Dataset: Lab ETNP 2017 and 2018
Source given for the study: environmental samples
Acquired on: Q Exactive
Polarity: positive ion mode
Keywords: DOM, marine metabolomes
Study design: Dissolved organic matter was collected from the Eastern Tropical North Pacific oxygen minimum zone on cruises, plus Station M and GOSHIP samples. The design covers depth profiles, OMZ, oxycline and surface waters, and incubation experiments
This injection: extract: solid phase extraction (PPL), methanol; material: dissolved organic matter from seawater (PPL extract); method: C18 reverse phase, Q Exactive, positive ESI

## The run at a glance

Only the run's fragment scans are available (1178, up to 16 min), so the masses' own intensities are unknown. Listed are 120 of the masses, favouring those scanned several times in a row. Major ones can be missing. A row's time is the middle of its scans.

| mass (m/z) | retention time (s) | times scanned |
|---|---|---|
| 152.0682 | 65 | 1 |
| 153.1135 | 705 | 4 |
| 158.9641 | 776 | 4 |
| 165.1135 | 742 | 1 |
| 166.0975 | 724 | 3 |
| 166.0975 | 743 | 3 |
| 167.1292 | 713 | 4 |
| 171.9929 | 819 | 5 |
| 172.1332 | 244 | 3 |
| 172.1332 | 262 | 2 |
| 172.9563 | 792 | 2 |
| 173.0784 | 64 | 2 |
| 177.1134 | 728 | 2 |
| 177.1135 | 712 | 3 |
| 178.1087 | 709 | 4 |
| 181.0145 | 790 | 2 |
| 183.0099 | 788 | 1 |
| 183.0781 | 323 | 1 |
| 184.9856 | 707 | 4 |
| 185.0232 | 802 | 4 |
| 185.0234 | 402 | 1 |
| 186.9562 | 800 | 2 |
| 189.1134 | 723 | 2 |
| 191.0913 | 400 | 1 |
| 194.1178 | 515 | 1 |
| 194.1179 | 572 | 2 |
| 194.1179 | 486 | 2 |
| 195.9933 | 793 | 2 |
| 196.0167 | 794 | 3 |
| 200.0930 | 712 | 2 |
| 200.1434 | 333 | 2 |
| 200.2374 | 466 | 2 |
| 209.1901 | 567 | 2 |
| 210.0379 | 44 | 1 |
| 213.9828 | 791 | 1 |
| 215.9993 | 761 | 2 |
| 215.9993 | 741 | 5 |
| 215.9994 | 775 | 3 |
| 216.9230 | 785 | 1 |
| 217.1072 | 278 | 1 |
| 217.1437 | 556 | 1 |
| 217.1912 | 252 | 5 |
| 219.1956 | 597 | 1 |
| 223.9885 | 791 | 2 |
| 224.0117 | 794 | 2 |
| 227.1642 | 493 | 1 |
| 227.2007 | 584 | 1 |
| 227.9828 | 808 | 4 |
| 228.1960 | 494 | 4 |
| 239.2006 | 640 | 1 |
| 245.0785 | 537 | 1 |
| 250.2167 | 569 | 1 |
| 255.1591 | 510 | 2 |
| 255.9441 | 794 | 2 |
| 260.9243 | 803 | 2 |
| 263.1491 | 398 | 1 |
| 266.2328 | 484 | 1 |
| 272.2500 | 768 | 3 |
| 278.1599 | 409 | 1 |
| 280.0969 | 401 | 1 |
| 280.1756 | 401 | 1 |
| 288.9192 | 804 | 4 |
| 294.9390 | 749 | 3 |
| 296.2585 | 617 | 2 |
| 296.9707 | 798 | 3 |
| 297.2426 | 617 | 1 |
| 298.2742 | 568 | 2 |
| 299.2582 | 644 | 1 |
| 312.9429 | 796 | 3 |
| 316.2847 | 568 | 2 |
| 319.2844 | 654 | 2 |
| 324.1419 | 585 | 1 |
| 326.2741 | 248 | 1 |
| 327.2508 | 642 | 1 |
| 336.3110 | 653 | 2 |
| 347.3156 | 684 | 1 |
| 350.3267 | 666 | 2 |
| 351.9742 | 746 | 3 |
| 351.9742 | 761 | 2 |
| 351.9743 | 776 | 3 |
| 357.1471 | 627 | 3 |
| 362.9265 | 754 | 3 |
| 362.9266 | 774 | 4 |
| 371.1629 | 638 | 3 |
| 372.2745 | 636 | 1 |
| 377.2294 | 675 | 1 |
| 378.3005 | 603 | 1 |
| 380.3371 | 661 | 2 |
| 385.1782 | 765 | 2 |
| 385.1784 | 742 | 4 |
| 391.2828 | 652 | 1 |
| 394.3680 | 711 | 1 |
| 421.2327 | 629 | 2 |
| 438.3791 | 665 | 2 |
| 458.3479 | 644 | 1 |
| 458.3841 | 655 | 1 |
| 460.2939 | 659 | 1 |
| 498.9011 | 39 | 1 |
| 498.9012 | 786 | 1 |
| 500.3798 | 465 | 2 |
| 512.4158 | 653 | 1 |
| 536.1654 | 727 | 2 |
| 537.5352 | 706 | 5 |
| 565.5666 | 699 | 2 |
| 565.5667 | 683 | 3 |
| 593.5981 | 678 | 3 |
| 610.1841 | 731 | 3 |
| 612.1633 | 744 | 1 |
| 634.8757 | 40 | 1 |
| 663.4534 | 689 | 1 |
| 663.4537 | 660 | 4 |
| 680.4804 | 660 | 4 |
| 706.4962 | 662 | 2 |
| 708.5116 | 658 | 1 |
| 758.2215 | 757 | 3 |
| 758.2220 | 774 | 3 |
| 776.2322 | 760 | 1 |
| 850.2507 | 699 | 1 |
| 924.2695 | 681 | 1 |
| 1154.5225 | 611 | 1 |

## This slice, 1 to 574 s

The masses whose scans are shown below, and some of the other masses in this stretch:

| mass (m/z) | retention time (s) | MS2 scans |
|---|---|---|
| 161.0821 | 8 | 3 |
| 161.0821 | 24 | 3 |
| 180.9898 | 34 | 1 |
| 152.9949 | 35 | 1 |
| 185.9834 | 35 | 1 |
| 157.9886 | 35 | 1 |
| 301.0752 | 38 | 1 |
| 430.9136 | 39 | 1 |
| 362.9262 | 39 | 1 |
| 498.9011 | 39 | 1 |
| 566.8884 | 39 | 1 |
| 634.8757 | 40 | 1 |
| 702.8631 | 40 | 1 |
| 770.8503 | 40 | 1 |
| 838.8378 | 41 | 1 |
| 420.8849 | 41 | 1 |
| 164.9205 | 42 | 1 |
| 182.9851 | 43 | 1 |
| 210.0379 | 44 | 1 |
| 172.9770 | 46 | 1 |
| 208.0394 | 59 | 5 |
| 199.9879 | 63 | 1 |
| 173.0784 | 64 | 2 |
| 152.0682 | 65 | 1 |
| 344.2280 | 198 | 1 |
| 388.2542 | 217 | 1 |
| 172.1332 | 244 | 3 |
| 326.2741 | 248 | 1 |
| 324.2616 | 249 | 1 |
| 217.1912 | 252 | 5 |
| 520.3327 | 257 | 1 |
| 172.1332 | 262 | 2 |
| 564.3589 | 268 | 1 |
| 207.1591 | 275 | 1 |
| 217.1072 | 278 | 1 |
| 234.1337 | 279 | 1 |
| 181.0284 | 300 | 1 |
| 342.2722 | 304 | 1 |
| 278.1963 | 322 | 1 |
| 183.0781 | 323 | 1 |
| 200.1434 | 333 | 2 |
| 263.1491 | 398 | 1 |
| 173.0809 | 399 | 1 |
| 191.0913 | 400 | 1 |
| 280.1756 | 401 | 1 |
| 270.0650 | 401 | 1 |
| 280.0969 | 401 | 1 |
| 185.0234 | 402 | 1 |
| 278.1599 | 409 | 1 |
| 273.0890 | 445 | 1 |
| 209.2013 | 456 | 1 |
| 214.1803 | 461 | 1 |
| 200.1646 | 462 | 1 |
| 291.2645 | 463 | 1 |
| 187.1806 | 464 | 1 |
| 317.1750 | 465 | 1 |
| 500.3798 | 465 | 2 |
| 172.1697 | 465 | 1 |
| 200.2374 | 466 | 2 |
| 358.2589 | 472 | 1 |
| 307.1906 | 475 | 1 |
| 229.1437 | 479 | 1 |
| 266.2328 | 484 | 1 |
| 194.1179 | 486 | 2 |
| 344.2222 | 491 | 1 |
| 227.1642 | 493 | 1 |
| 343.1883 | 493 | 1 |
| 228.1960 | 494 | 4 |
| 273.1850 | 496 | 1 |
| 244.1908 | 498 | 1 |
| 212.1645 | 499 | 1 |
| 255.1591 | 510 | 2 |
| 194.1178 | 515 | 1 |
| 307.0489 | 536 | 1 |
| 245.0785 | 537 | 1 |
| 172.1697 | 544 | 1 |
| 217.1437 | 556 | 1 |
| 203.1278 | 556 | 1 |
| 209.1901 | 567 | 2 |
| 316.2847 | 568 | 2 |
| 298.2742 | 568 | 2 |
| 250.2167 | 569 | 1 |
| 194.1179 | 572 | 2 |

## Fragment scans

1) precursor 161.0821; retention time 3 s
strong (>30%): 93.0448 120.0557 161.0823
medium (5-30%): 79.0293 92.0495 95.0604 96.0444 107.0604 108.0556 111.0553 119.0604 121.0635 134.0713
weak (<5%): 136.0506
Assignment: The ion is C8H9N4+.
Peaks:
m/z 79.0293 C4H3N2+
m/z 92.0495 C6H6N+
m/z 93.0448 C5H5N2+
m/z 95.0604 C5H7N2+
m/z 107.0604 C6H7N2+
m/z 108.0556 C5H6N3+
m/z 119.0604 C7H7N2+
m/z 120.0557 C6H6N3+
m/z 121.0635 C6H7N3+•
m/z 134.0713 C7H8N3+
m/z 161.0823 C8H9N4+ precursor

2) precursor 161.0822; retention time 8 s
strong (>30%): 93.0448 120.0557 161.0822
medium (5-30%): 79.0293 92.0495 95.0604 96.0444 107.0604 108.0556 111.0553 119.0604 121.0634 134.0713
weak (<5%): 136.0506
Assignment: The ion is C8H9N4+.
Peaks:
m/z 79.0293 C4H3N2+
m/z 92.0495 C6H6N+
m/z 93.0448 C5H5N2+
m/z 95.0604 C5H7N2+
m/z 107.0604 C6H7N2+
m/z 108.0556 C5H6N3+
m/z 119.0604 C7H7N2+
m/z 120.0557 C6H6N3+
m/z 121.0634 C6H7N3+•
m/z 134.0713 C7H8N3+
m/z 161.0822 C8H9N4+ precursor

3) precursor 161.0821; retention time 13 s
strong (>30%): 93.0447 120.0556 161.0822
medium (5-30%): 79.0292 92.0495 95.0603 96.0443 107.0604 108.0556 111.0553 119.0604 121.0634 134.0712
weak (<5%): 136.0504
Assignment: The ion is C8H9N4+.
Peaks:
m/z 79.0292 C4H3N2+
m/z 92.0495 C6H6N+
m/z 93.0447 C5H5N2+
m/z 95.0603 C5H7N2+
m/z 107.0604 C6H7N2+
m/z 108.0556 C5H6N3+
m/z 119.0604 C7H7N2+
m/z 120.0556 C6H6N3+
m/z 121.0634 C6H7N3+•
m/z 134.0712 C7H8N3+
m/z 161.0822 C8H9N4+ precursor

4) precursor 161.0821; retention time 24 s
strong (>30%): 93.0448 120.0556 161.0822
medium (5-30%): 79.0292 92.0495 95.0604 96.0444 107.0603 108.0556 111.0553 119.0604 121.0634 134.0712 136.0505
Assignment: The ion is C8H9N4+.
Peaks:
m/z 79.0292 C4H3N2+
m/z 92.0495 C6H6N+
m/z 93.0448 C5H5N2+
m/z 95.0604 C5H7N2+
m/z 107.0603 C6H7N2+
m/z 108.0556 C5H6N3+
m/z 119.0604 C7H7N2+
m/z 120.0556 C6H6N3+
m/z 121.0634 C6H7N3+•
m/z 134.0712 C7H8N3+
m/z 161.0822 C8H9N4+ precursor

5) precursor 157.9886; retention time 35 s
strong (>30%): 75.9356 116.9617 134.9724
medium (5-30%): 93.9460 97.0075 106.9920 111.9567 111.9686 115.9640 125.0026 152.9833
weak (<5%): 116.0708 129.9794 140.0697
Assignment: Likely inorganic or metal-containing ion.

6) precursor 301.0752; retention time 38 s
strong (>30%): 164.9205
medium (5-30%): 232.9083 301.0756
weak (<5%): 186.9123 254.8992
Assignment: The ion is C18H15NaOP+. This ion alone may not settle the call. Some main peaks are unassigned, so the spectrum may be mixed.

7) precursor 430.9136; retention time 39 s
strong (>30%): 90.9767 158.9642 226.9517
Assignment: Likely salt cluster ion.

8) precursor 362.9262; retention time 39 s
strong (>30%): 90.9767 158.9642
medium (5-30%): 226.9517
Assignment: Likely salt cluster ion.

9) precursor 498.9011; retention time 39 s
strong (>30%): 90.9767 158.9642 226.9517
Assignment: Likely salt cluster ion.

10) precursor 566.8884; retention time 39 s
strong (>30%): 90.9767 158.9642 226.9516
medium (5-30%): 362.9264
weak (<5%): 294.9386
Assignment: Likely salt cluster ion.

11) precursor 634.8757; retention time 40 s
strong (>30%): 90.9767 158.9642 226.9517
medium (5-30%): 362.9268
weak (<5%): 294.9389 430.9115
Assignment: Likely salt cluster ion.

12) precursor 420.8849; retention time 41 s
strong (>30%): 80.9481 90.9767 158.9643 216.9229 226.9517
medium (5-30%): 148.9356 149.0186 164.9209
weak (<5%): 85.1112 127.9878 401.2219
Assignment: Likely inorganic or metal-containing ion.

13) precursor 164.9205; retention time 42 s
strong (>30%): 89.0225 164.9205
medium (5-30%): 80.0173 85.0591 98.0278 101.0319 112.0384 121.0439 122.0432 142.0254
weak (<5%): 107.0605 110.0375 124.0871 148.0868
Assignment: Formula: undetermined. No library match.

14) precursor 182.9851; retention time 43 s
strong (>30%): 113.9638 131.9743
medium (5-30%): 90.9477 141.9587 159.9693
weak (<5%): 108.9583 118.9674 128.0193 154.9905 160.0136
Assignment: Likely inorganic or metal-containing ion.

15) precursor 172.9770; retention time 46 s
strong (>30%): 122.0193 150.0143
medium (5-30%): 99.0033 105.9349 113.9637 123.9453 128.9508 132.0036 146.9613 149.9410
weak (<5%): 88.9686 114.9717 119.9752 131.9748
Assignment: Likely inorganic or metal-containing ion.

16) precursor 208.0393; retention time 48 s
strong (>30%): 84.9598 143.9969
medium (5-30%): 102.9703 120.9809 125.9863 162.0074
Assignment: Likely calcium adduct ion: CaC7H10N3O2+.

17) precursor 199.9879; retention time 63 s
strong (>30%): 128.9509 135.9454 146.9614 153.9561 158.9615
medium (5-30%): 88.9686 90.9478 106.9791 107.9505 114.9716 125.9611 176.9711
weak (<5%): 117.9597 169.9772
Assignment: Likely inorganic or metal-containing ion.

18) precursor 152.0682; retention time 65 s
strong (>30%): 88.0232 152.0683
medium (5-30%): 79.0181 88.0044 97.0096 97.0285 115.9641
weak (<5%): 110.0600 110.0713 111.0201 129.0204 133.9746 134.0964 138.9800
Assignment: The ion is C6H11NNaO2+. This ion alone may not settle the call.

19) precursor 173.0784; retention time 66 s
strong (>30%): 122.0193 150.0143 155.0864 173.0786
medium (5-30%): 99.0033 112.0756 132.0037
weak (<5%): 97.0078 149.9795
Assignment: Best ion formula, uncertain: C6H14NaO4+. A better scan would help confirm this. Some main peaks are unassigned, so the spectrum may be mixed.

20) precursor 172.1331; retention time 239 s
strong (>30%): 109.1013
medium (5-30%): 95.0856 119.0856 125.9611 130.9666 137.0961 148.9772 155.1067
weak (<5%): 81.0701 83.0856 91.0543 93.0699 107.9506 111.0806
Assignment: The ion is C9H18NO2+.
Peaks:
m/z 81.0701 C6H9+
m/z 83.0856 C6H11+
m/z 95.0856 C7H11+
m/z 109.1013 C8H13+
m/z 111.0806 C7H11O+
m/z 119.0856 C9H11+
m/z 137.0961 C9H13O+
m/z 155.1067 C9H15O2+

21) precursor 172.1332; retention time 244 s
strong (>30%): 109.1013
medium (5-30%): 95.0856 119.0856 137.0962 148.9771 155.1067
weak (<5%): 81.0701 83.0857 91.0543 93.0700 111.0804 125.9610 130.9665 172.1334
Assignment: The ion is C9H18NO2+.
Peaks:
m/z 81.0701 C6H9+
m/z 83.0857 C6H11+
m/z 95.0856 C7H11+
m/z 109.1013 C8H13+
m/z 111.0804 C7H11O+
m/z 119.0856 C9H11+
m/z 137.0962 C9H13O+
m/z 155.1067 C9H15O2+
m/z 172.1334 C9H18NO2+ precursor

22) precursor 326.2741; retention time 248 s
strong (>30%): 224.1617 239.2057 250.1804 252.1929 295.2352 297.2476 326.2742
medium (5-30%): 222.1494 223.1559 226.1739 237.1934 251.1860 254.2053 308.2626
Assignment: Losses from the precursor: H2O to 308.2626. Formula: undetermined. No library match.

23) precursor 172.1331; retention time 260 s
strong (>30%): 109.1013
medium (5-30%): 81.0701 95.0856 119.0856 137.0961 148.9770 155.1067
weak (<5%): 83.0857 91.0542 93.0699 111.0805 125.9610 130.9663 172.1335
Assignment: The ion is C9H18NO2+.
Peaks:
m/z 81.0701 C6H9+
m/z 83.0857 C6H11+
m/z 95.0856 C7H11+
m/z 109.1013 C8H13+
m/z 119.0856 C9H11+
m/z 137.0961 C9H13O+
m/z 155.1067 C9H15O2+
m/z 172.1335 C9H18NO2+ precursor

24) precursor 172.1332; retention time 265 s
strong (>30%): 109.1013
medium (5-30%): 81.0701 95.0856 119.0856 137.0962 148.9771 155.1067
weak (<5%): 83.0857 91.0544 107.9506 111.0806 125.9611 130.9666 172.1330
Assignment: The ion is C9H18NO2+.
Peaks:
m/z 81.0701 C6H9+
m/z 83.0857 C6H11+
m/z 95.0856 C7H11+
m/z 109.1013 C8H13+
m/z 111.0806 C7H11O+
m/z 119.0856 C9H11+
m/z 137.0962 C9H13O+
m/z 155.1067 C9H15O2+
m/z 172.1330 C9H18NO2+ precursor

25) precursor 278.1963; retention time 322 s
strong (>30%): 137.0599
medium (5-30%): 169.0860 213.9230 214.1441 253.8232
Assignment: Best ion formula, uncertain: C13H28NO5+. This ion alone may not settle the call.
Peaks:
m/z 137.0599 C8H9O2+
m/z 214.1441 C11H20NO3+

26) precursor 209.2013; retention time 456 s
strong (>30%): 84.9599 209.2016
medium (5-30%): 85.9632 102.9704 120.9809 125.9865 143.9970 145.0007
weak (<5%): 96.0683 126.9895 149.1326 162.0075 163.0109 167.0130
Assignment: Best ion formula, uncertain: C13H25N2+. This ion alone may not settle the call. Some main peaks are unassigned, so the spectrum may be mixed.

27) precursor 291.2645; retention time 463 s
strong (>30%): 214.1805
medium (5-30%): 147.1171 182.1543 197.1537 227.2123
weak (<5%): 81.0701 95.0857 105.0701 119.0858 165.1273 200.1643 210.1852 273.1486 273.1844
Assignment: Formula candidates: C15H35N2O3+, score 0.14. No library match.

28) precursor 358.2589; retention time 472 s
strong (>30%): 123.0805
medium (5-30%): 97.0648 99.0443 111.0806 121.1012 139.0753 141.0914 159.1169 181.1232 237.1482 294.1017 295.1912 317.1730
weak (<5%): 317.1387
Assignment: Best ion formula, uncertain: C19H36NO5+.
Peaks:
m/z 97.0648 C6H9O+
m/z 99.0443 C5H7O2+
m/z 111.0806 C7H11O+
m/z 121.1012 C9H13+
m/z 123.0805 C8H11O+
m/z 139.0753 C8H11O2+
m/z 141.0914 C8H13O2+
m/z 159.1169 C12H15+
m/z 181.1232 C11H17O2+
m/z 295.1912 C17H27O4+

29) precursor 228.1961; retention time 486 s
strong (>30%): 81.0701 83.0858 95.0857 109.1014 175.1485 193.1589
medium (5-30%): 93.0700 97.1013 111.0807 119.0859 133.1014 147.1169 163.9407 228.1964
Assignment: The ion is C13H26NO2+.
Peaks:
m/z 81.0701 C6H9+
m/z 83.0858 C6H11+
m/z 93.0700 C7H9+
m/z 95.0857 C7H11+
m/z 97.1013 C7H13+
m/z 109.1014 C8H13+
m/z 111.0807 C7H11O+
m/z 119.0859 C9H11+
m/z 133.1014 C10H13+
m/z 147.1169 C11H15+
m/z 175.1485 C13H19+
m/z 193.1589 C13H21O+
m/z 228.1964 C13H26NO2+ precursor

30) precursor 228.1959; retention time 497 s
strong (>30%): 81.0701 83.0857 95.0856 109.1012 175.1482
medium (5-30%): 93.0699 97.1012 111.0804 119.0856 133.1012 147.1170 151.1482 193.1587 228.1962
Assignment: The ion is C13H26NO2+. Likely class: Fatty Acyls.
Peaks:
m/z 81.0701 C6H9+
m/z 83.0857 C6H11+
m/z 93.0699 C7H9+
m/z 95.0856 C7H11+
m/z 97.1012 C7H13+
m/z 109.1012 C8H13+
m/z 111.0804 C7H11O+
m/z 119.0856 C9H11+
m/z 133.1012 C10H13+
m/z 147.1170 C11H15+
m/z 151.1482 C11H19+
m/z 175.1482 C13H19+
m/z 193.1587 C13H21O+
m/z 228.1962 C13H26NO2+ precursor

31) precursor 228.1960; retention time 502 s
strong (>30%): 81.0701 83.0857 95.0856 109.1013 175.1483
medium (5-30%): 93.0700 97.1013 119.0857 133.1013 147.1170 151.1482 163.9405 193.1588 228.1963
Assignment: The ion is C13H26NO2+.
Peaks:
m/z 81.0701 C6H9+
m/z 83.0857 C6H11+
m/z 93.0700 C7H9+
m/z 95.0856 C7H11+
m/z 97.1013 C7H13+
m/z 109.1013 C8H13+
m/z 119.0857 C9H11+
m/z 133.1013 C10H13+
m/z 147.1170 C11H15+
m/z 151.1482 C11H19+
m/z 175.1483 C13H19+
m/z 193.1588 C13H21O+
m/z 228.1963 C13H26NO2+ precursor

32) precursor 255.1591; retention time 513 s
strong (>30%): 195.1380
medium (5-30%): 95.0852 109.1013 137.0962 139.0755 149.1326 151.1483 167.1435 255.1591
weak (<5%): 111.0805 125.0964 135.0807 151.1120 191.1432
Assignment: The ion is C14H23O4+.
Peaks:
m/z 95.0852 C7H11+
m/z 109.1013 C8H13+
m/z 125.0964 C8H13O+
m/z 137.0962 C9H13O+
m/z 139.0755 C8H11O2+
m/z 149.1326 C11H17+
m/z 151.1483 C11H19+
m/z 167.1435 C11H19O+
m/z 191.1432 C13H19O+
m/z 195.1380 C12H19O2+
m/z 255.1591 C14H23O4+ precursor

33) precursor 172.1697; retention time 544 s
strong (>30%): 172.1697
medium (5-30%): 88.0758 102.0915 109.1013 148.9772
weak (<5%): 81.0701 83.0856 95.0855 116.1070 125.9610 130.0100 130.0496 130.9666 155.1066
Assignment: Ion C10H22NO+, likely [M+H]+ of C10H21NO; structure open.
Candidates for C10H21NO [M+H]+, with the chance of each:
Decanamide, CCCCCCCCCC(N)=O: 0.19
not listed: 0.81
Peaks:
m/z 81.0701 C6H9+
m/z 83.0856 C6H11+
m/z 88.0758 C4H10NO+
m/z 95.0855 C7H11+
m/z 102.0915 C5H12NO+
m/z 109.1013 C8H13+
m/z 116.1070 C6H14NO+
m/z 172.1697 C10H22NO+ precursor

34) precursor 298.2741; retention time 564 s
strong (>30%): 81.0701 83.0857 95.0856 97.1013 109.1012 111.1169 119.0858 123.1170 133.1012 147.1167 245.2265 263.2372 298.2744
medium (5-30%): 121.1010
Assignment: The ion is C18H36NO2+.
Peaks:
m/z 81.0701 C6H9+
m/z 83.0857 C6H11+
m/z 95.0856 C7H11+
m/z 97.1013 C7H13+
m/z 109.1012 C8H13+
m/z 111.1169 C8H15+
m/z 119.0858 C9H11+
m/z 121.1010 C9H13+
m/z 123.1170 C9H15+
m/z 133.1012 C10H13+
m/z 147.1167 C11H15+
m/z 245.2265 C18H29+
m/z 263.2372 C18H31O+
m/z 298.2744 C18H36NO2+ precursor

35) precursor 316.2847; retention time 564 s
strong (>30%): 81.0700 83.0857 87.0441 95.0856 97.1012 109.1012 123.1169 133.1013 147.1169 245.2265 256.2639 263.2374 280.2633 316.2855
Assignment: The ion is C18H38NO3+.
Peaks:
m/z 81.0700 C6H9+
m/z 83.0857 C6H11+
m/z 87.0441 C4H7O2+
m/z 95.0856 C7H11+
m/z 97.1012 C7H13+
m/z 109.1012 C8H13+
m/z 123.1169 C9H15+
m/z 133.1013 C10H13+
m/z 147.1169 C11H15+
m/z 245.2265 C18H29+
m/z 256.2639 C16H34NO+
m/z 263.2374 C18H31O+
m/z 280.2633 C18H34NO+
m/z 316.2855 C18H38NO3+ precursor

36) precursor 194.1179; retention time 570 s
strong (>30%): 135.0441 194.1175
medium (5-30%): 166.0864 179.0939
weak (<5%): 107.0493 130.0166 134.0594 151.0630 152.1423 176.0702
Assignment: The ion is C11H16NO2+.
Peaks:
m/z 107.0493 C7H7O+
m/z 135.0441 C8H7O2+
m/z 166.0864 C9H12NO2+
m/z 179.0939 C10H13NO2+•
m/z 194.1175 C11H16NO2+ precursor

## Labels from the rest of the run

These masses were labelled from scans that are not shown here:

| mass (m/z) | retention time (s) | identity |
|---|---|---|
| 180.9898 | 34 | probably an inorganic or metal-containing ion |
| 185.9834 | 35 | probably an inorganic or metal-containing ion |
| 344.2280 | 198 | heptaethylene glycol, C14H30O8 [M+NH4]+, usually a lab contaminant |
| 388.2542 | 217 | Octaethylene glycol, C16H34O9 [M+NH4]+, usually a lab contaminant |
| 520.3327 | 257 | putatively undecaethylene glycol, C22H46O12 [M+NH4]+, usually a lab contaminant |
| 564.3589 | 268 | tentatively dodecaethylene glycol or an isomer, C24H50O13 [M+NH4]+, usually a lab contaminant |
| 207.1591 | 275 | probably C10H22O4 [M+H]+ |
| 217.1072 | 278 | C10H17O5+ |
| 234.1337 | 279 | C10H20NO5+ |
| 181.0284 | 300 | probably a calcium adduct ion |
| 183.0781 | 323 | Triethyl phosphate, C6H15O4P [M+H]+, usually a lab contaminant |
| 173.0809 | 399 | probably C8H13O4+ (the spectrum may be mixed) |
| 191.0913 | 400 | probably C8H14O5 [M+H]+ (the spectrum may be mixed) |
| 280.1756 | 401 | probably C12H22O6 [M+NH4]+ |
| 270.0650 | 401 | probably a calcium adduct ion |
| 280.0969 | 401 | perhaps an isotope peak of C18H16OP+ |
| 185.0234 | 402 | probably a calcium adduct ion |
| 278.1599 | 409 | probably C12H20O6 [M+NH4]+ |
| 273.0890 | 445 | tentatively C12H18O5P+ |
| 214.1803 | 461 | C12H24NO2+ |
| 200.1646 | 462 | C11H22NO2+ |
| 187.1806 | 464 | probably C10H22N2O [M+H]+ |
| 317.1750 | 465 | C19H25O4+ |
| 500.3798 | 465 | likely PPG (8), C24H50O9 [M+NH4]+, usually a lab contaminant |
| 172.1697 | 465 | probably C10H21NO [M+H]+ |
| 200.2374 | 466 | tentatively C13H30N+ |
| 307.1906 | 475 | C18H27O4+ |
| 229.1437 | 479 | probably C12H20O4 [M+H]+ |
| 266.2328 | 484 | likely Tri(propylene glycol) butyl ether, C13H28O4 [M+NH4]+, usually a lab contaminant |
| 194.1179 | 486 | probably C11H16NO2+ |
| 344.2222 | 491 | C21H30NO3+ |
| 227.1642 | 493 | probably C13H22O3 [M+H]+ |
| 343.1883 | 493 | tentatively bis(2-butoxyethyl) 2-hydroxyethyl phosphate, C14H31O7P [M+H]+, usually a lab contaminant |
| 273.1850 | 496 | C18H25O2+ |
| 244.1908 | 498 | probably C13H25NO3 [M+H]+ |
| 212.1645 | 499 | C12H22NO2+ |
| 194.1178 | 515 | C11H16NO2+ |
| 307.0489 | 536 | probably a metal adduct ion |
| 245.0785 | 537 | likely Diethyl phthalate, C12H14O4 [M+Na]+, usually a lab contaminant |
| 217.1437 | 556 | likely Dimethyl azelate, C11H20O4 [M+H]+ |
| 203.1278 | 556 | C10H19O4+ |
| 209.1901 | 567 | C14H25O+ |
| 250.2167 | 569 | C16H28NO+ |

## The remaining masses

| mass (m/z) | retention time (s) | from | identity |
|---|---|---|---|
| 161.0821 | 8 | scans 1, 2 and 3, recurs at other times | C8H9N4+ (perhaps background, or a peak's tail) |
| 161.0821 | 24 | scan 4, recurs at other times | C8H9N4+ (perhaps background, or a peak's tail) |
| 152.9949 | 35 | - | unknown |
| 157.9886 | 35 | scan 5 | probably an inorganic or metal-containing ion |
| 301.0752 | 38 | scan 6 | probably C18H15NaOP+ (the spectrum may be mixed) |
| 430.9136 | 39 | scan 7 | probably a salt cluster ion |
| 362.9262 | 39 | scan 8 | probably a salt cluster ion |
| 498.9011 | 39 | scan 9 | probably a salt cluster ion |
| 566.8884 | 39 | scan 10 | probably a salt cluster ion |
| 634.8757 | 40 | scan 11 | probably a salt cluster ion |
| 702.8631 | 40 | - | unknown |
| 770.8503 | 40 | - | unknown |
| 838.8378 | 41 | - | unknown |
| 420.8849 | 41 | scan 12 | probably an inorganic or metal-containing ion |
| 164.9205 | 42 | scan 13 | unknown |
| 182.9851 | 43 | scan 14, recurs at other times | probably an inorganic or metal-containing ion (perhaps background, or a peak's tail) |
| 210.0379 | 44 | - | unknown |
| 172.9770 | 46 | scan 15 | probably an inorganic or metal-containing ion |
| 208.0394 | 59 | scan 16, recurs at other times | probably a calcium adduct ion (perhaps background, or a peak's tail) |
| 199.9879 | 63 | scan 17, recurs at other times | probably an inorganic or metal-containing ion (perhaps background, or a peak's tail) |
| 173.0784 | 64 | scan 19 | tentatively C6H14NaO4+ (the spectrum may be mixed) |
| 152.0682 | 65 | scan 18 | probably C6H11NNaO2+ |
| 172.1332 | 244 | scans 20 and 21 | C9H18NO2+ |
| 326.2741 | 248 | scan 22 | unknown |
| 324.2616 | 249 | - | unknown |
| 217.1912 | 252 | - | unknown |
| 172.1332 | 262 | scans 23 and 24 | C9H18NO2+ |
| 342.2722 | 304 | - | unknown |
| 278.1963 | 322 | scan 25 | tentatively C13H28NO5+ |
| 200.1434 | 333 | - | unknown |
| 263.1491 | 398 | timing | probably [M+H]+ of the molecule that gives 280.1756 (C12H22O6) |
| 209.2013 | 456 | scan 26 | tentatively C13H25N2+ (the spectrum may be mixed) |
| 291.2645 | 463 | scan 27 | unknown |
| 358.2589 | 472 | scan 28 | tentatively C19H36NO5+ |
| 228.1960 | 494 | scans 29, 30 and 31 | C13H26NO2+ |
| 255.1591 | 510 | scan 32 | C14H23O4+ |
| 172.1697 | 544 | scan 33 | probably C10H21NO [M+H]+ |
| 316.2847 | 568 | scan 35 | C18H38NO3+ |
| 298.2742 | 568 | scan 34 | C18H36NO2+ |
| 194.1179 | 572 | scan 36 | C11H16NO2+ |

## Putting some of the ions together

- At 401 s, 2 masses probably come from one molecule, C12H22O6: 280.1756 [M+NH4]+ and 263.1491 [M+H]+.